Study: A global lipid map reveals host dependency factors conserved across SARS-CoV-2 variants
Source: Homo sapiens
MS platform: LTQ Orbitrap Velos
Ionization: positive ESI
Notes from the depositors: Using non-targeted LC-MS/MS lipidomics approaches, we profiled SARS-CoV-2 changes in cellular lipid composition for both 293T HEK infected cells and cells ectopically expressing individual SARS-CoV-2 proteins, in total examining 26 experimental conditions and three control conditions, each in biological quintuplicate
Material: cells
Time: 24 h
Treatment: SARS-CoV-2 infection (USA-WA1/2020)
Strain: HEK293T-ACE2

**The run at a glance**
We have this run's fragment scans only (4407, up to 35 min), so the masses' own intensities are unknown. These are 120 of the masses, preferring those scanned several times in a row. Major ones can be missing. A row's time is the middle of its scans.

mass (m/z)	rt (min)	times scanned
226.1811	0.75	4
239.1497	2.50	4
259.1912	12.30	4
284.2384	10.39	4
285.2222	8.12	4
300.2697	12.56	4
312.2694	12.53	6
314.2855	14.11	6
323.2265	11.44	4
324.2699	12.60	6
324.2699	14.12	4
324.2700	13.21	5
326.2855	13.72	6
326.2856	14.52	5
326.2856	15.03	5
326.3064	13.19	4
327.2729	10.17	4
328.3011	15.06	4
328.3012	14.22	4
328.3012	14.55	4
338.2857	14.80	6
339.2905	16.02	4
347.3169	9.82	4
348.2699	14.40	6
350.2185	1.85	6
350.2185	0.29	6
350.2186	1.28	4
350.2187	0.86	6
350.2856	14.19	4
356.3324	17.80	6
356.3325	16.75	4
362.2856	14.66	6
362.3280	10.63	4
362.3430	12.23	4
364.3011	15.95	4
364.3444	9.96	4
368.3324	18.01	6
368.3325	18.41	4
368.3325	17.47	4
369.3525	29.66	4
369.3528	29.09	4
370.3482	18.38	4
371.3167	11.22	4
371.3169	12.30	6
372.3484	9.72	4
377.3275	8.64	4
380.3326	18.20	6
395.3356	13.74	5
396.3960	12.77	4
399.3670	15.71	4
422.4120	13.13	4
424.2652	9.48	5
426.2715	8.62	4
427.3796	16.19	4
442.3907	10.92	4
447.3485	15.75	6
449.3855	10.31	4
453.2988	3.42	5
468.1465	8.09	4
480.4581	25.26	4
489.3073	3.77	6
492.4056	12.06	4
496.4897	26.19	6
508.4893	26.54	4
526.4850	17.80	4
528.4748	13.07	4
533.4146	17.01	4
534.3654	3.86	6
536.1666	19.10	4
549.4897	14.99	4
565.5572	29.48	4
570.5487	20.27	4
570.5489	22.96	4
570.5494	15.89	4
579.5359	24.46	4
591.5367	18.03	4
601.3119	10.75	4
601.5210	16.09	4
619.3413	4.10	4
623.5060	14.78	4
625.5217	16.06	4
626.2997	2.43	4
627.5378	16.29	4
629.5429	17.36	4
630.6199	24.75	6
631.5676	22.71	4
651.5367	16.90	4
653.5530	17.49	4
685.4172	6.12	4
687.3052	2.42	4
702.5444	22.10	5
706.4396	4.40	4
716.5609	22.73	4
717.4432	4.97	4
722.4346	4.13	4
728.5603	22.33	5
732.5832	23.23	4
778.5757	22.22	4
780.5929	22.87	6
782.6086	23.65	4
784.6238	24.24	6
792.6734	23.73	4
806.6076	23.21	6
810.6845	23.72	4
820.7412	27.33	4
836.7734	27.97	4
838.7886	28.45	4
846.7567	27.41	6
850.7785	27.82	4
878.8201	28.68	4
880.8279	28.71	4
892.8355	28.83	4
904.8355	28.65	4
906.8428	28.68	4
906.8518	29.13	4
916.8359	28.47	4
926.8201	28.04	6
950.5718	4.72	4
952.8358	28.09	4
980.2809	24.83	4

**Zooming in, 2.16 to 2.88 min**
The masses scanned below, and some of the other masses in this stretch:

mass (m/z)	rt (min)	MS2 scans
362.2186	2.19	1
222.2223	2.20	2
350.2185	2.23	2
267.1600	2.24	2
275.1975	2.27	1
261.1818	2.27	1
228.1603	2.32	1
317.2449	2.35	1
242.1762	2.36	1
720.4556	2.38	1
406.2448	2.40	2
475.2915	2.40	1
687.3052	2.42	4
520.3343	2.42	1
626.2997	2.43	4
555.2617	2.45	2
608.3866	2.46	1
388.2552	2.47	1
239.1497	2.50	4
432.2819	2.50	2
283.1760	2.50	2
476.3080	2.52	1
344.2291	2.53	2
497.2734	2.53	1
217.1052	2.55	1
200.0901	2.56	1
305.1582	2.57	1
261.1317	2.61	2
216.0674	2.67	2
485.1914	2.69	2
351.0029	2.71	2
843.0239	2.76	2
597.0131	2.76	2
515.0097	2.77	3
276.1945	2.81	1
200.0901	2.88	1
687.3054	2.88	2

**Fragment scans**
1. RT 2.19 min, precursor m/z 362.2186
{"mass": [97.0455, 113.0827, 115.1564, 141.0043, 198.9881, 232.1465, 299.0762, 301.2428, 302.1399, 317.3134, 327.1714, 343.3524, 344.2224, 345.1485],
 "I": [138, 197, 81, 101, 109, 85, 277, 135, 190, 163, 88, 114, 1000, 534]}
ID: Fragments with one fitting formula: 113.0827 C4H9N4+.

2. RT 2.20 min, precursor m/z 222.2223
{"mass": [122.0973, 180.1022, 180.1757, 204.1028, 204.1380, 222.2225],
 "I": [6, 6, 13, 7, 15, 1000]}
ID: Tentative composition C15H28N+. This scan alone may not settle the call.

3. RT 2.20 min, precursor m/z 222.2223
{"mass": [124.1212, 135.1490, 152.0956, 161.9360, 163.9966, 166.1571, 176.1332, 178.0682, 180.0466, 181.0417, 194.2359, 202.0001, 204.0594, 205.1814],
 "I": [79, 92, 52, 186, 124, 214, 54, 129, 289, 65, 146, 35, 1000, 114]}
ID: Tentative composition C15H28N+. Much of the strong signal is not assigned to this ion.

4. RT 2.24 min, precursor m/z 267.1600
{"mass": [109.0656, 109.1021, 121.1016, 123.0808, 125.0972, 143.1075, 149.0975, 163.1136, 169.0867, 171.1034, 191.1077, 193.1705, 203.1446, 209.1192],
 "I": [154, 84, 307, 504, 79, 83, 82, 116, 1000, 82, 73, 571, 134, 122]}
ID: C15H23O4+; most likely C15H22O4 as [M+H]+. No structure assigned. Estimated probability 0.85.
Assigned peaks:
- 109.0656 C7H9O+ loss of C8H14O3
- 109.1021 C8H13+ loss of C7H10O4
- 121.1016 C9H13+ loss of C6H10O4
- 123.0808 C8H11O+ loss of C7H12O3
- 125.0972 C8H13O+ loss of C7H10O3
- 143.1075 C8H15O2+ loss of C7H8O2
- 149.0975 C10H13O+ loss of C5H10O3
- 169.0867 C9H13O3+ loss of C6H10O
- 191.1077 C12H15O2+ loss of C3H8O2
- 203.1446 C14H19O+ loss of CH2O2 + H2O

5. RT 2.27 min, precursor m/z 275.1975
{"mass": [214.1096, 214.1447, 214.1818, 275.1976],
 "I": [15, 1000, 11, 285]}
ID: Tentative composition C13H27N2O4+. Estimated probability 0.88.
Assigned peaks:
- 214.1447 C11H20NO3+ loss of C2H7NO
- 275.1976 precursor

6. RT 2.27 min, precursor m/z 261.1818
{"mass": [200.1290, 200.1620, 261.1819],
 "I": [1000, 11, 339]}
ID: Tentative composition C12H25N2O4+. Estimated probability 0.78.
Assigned peaks:
- 200.1290 C10H18NO3+ loss of C2H7NO
- 261.1819 precursor

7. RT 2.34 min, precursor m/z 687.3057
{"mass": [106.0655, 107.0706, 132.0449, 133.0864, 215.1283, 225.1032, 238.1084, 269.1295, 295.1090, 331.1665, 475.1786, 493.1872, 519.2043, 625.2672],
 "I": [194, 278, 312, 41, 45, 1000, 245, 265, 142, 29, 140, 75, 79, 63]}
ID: Fragments with one fitting formula: 107.0706 C4H11O3+, 106.0655 C7H8N+.

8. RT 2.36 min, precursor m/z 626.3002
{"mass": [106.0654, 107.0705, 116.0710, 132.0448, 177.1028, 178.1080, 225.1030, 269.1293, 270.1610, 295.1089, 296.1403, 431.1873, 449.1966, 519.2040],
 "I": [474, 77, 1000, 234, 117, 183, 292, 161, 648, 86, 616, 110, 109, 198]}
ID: Fragments with one fitting formula: 116.0710 C5H10NO2+, 106.0654 C7H8N+.

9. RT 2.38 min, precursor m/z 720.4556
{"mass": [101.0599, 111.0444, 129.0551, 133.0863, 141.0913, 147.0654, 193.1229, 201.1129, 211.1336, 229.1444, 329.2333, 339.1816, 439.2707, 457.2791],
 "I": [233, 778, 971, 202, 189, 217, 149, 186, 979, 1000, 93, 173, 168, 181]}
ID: C36H66NO13+; most likely C36H62O13 as [M+NH4]+. No structure assigned. Estimated probability 0.89.
Possible structures for C36H62O13 [M+NH4]+ (probability):
- O=C(O)CCCCC(=O)OCCCCCCOC(=O)CCCCC(=O)OCCCCCCOC(=O)CCCCC(=O)OCCCCCCO (in silico) (12%)
- none of these (88%)
Assigned peaks:
- 101.0599 C5H9O2+
- 111.0444 C6H7O2+
- 129.0551 C6H9O3+
- 133.0863 C6H13O3+
- 141.0913 C8H13O2+
- 147.0654 C6H11O4+
- 193.1229 C12H17O2+
- 201.1129 C10H17O4+
- 211.1336 C12H19O3+
- 229.1444 C12H21O4+
- 329.2333 C18H33O5+
- 339.1816 C18H27O6+
- 439.2707 C24H39O7+

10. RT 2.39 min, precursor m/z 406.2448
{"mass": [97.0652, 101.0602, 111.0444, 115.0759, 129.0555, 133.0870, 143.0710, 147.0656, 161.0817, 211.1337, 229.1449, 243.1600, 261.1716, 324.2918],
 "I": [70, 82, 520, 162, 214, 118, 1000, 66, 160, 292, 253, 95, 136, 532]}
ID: Tentative composition C19H36NO8+. Estimated probability 0.67.
Assigned peaks:
- 97.0652 C6H9O+
- 101.0602 C5H9O2+
- 111.0444 C6H7O2+
- 115.0759 C6H11O2+
- 129.0555 C6H9O3+
- 133.0870 C6H13O3+
- 143.0710 C7H11O3+
- 147.0656 C6H11O4+
- 161.0817 C7H13O4+
- 211.1337 C12H19O3+ loss of C7H17NO5
- 229.1449 C12H21O4+ loss of C7H15NO4
- 243.1600 C13H23O4+ loss of C6H13NO4
- 261.1716 C13H25O5+ loss of C6H11NO3

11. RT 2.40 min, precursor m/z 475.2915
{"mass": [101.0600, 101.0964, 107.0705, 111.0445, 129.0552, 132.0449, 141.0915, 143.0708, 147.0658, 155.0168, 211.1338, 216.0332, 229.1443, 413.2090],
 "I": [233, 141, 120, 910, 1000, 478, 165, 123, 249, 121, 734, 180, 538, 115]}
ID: Tentative composition C24H43O9+. Estimated probability 0.53.
Possible structures for C24H42O9 [M+H]+ (probability):
- CCCCOC(=O)CCCCC(=O)OCCOCCOC(=O)CCCCC(=O)OCCCC (14%)
- none of these (86%)
Assigned peaks:
- 101.0600 C5H9O2+
- 101.0964 C6H13O+
- 107.0705 C4H11O3+
- 111.0445 C6H7O2+
- 129.0552 C6H9O3+
- 141.0915 C8H13O2+
- 143.0708 C7H11O3+
- 147.0658 C6H11O4+
- 211.1338 C12H19O3+
- 229.1443 C12H21O4+

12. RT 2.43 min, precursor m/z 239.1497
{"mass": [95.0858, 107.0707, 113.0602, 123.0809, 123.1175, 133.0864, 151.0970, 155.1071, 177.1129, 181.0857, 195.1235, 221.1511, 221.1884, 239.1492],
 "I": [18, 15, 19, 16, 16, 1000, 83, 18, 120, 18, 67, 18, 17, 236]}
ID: [M+H]+ of C10H22O6: pentaethylene glycol, OCCOCCOCCOCCOCCO. Estimated probability 0.92.
Possible structures for C10H22O6 [M+H]+ (probability):
- pentaethylene glycol, OCCOCCOCCOCCOCCO (92%)
- none of these (8%)
Assigned peaks:
- 133.0864 C6H13O3+ from *CCOCCOCCO
- 151.0970 C6H15O4+ from *OCCOCCOCCO
- 177.1129 C8H17O4+ from *CCOCCOCCOCCO
- 195.1235 C8H19O5+ loss of C2H4O
- 239.1492 precursor

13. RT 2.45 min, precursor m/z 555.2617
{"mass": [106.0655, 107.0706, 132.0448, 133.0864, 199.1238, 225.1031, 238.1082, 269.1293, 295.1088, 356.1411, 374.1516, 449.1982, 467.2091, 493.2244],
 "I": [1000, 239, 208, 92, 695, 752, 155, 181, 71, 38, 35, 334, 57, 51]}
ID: Fragments with one fitting formula: 133.0864 C6H13O3+, 106.0655 C7H8N+. Candidate ion formulas, none certain: C32H35N4O5+ 0.17.

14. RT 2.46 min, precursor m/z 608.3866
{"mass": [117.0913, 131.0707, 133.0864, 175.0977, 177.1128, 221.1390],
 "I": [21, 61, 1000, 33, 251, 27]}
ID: [M+NH4]+ of C26H54O14: HO-PEG13-OH, OCCOCCOCCOCCOCCOCCOCCOCCOCCOCCOCCOCCOCCO. Estimated probability 0.93.
Possible structures for C26H54O14 [M+NH4]+ (probability):
- HO-PEG13-OH, OCCOCCOCCOCCOCCOCCOCCOCCOCCOCCOCCOCCOCCO (93%)
- none of these (7%)
Assigned peaks:
- 131.0707 C6H11O3+
- 133.0864 C6H13O3+ from *CCOCCOCCO
- 177.1128 C8H17O4+ from *CCOCCOCCOCCO

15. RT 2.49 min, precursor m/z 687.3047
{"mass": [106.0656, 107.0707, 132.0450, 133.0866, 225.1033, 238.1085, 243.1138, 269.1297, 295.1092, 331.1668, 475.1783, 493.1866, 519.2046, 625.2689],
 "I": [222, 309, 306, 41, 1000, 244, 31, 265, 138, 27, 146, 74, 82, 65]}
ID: Fragments with one fitting formula: 107.0707 C4H11O3+, 106.0656 C7H8N+. Candidate ion formulas, none certain: C37H43N4O9+ 0.09.

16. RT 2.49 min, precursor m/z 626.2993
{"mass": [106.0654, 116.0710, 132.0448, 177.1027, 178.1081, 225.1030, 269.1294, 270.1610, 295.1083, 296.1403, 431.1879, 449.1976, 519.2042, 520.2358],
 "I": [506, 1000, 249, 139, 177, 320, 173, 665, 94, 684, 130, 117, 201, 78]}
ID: Fragments with one fitting formula: 116.0710 C5H10NO2+, 106.0654 C7H8N+.

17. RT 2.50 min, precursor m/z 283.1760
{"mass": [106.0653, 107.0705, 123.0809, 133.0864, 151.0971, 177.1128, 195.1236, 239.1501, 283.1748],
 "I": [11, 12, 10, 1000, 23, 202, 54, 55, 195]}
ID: Ion formula C12H27O7+; adduct and structure open. Estimated probability 1.00. Likely class: Organooxygen compounds.
Assigned peaks:
- 133.0864 C6H13O3+ loss of C6H14O4
- 177.1128 C8H17O4+ loss of C4H10O3
- 195.1236 C8H19O5+ loss of C4H8O2
- 239.1501 C10H23O6+ loss of C2H4O
- 283.1748 precursor

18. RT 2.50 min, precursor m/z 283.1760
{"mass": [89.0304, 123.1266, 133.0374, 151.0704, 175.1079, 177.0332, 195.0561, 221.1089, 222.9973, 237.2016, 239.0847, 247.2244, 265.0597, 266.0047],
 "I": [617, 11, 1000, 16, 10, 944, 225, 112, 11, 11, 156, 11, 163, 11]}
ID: Ion formula C12H27O7+; adduct and structure open. This scan alone may not settle the call. Much of the strong signal is not assigned to this ion.

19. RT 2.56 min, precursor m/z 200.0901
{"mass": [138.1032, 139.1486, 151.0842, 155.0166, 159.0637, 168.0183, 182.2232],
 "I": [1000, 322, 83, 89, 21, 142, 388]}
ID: No annotation.

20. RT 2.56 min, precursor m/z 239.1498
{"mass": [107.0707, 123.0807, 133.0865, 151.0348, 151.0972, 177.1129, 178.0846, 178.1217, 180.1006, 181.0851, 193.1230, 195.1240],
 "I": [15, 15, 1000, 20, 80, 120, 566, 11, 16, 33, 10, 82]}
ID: Likely pentaethylene glycol, OCCOCCOCCOCCOCCO (C10H22O6, [M+H]+). Estimated probability 0.89. Likely class: Organooxygen compounds.
Possible structures for C10H22O6 [M+H]+ (probability):
- pentaethylene glycol, OCCOCCOCCOCCOCCO (89%)
- none of these (11%)
Assigned peaks:
- 133.0865 C6H13O3+ from *CCOCCOCCO
- 151.0972 C6H15O4+ from *OCCOCCOCCO
- 177.1129 C8H17O4+ from *CCOCCOCCOCCO
- 195.1240 C8H19O5+ loss of C2H4O

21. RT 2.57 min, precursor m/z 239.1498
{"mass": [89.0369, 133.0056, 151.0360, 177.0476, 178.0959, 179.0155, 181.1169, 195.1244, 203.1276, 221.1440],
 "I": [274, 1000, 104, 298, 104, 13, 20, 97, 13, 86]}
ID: Ion formula C10H23O6+; adduct and structure open. This scan alone may not settle the call. Much of the strong signal is not assigned to this ion.

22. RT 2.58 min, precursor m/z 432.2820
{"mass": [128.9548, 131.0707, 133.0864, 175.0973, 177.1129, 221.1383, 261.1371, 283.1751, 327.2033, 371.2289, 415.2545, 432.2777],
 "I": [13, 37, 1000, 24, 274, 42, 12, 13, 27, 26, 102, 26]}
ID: [M+NH4]+ of C18H38O10: Nonaethylene glycol, OCCOCCOCCOCCOCCOCCOCCOCCOCCO. Estimated probability 0.92.
Possible structures for C18H38O10 [M+NH4]+ (probability):
- Nonaethylene glycol, OCCOCCOCCOCCOCCOCCOCCOCCOCCO (92%)
- none of these (8%)
Assigned peaks:
- 133.0864 C6H13O3+ from *CCOCCOCCO
- 177.1129 C8H17O4+ from *CCOCCOCCOCCO
- 221.1383 C10H21O5+ from *CCOCCOCCOCCOCCO
- 415.2545 C18H39O10+ loss of NH3
- 432.2777 precursor

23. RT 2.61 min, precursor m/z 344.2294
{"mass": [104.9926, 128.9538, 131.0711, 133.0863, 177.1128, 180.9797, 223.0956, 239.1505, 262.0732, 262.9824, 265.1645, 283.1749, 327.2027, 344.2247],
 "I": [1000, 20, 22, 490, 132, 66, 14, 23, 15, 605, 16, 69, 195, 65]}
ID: Ion formula C14H34NO8+; adduct and structure open. Much of the strong signal is not assigned to this ion.

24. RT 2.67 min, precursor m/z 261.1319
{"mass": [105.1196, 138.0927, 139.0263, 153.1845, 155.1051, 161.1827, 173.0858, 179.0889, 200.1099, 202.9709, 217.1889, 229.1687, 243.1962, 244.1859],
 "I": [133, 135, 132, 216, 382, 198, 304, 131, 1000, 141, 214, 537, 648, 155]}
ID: Tentative composition C10H22NaO6+. This scan alone may not settle the call. Much of the strong signal is not assigned to this ion.

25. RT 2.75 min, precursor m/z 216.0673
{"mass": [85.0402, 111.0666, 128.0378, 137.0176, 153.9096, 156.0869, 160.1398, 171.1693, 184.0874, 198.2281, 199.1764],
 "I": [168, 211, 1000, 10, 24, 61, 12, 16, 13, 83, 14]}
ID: Tentative composition C7H15NNaO3S+. This scan alone may not settle the call.

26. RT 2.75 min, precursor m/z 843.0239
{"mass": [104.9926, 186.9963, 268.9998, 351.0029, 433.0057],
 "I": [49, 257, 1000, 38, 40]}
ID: Likely salt cluster ion: C20H30O20Na11+. Estimated probability 0.66.

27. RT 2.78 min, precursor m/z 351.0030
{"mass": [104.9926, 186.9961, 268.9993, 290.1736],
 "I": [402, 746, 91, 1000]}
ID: Likely salt cluster ion: C8H12O8Na5+. Estimated probability 0.70.

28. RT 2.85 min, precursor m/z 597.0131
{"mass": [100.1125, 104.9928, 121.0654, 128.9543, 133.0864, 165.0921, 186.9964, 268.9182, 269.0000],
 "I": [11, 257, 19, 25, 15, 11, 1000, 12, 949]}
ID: Likely salt cluster ion: C14H21O14Na8+. Estimated probability 0.94.

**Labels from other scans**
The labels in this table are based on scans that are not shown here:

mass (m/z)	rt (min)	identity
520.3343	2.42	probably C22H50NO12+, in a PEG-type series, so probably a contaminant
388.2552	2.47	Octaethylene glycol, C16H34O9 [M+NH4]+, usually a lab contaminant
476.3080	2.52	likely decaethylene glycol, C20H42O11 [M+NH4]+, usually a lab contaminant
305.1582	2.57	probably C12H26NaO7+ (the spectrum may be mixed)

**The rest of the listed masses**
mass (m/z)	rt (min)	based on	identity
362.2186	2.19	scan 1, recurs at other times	no label (perhaps background, or a peak's tail)
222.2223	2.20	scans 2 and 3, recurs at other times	tentatively C15H28N+ (perhaps background, or a peak's tail)
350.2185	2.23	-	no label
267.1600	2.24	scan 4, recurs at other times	probably C15H22O4 [M+H]+ (perhaps background, or a peak's tail)
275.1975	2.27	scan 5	tentatively C13H27N2O4+
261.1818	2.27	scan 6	tentatively C12H25N2O4+
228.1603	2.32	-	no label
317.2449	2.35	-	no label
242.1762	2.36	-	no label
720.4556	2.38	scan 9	probably C36H62O13 [M+NH4]+
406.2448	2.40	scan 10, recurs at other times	tentatively C19H36NO8+ (perhaps background, or a peak's tail)
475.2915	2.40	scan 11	tentatively C24H43O9+
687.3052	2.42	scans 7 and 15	no label
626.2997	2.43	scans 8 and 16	no label
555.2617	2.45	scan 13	no label
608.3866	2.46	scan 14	HO-PEG13-OH, C26H54O14 [M+NH4]+, usually a lab contaminant
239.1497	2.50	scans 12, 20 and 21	pentaethylene glycol, C10H22O6 [M+H]+, usually a lab contaminant
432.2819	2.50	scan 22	Nonaethylene glycol, C18H38O10 [M+NH4]+, usually a lab contaminant
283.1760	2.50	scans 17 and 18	C12H27O7+
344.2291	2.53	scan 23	probably C14H34NO8+ (the spectrum may be mixed), in a PEG-type series, so probably a contaminant
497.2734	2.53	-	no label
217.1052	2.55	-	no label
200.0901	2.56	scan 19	no label
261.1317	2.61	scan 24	tentatively C10H22NaO6+ (the spectrum may be mixed)
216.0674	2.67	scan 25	tentatively C7H15NNaO3S+
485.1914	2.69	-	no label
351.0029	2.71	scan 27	probably a salt cluster ion
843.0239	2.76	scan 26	probably a salt cluster ion
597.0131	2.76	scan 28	probably a salt cluster ion
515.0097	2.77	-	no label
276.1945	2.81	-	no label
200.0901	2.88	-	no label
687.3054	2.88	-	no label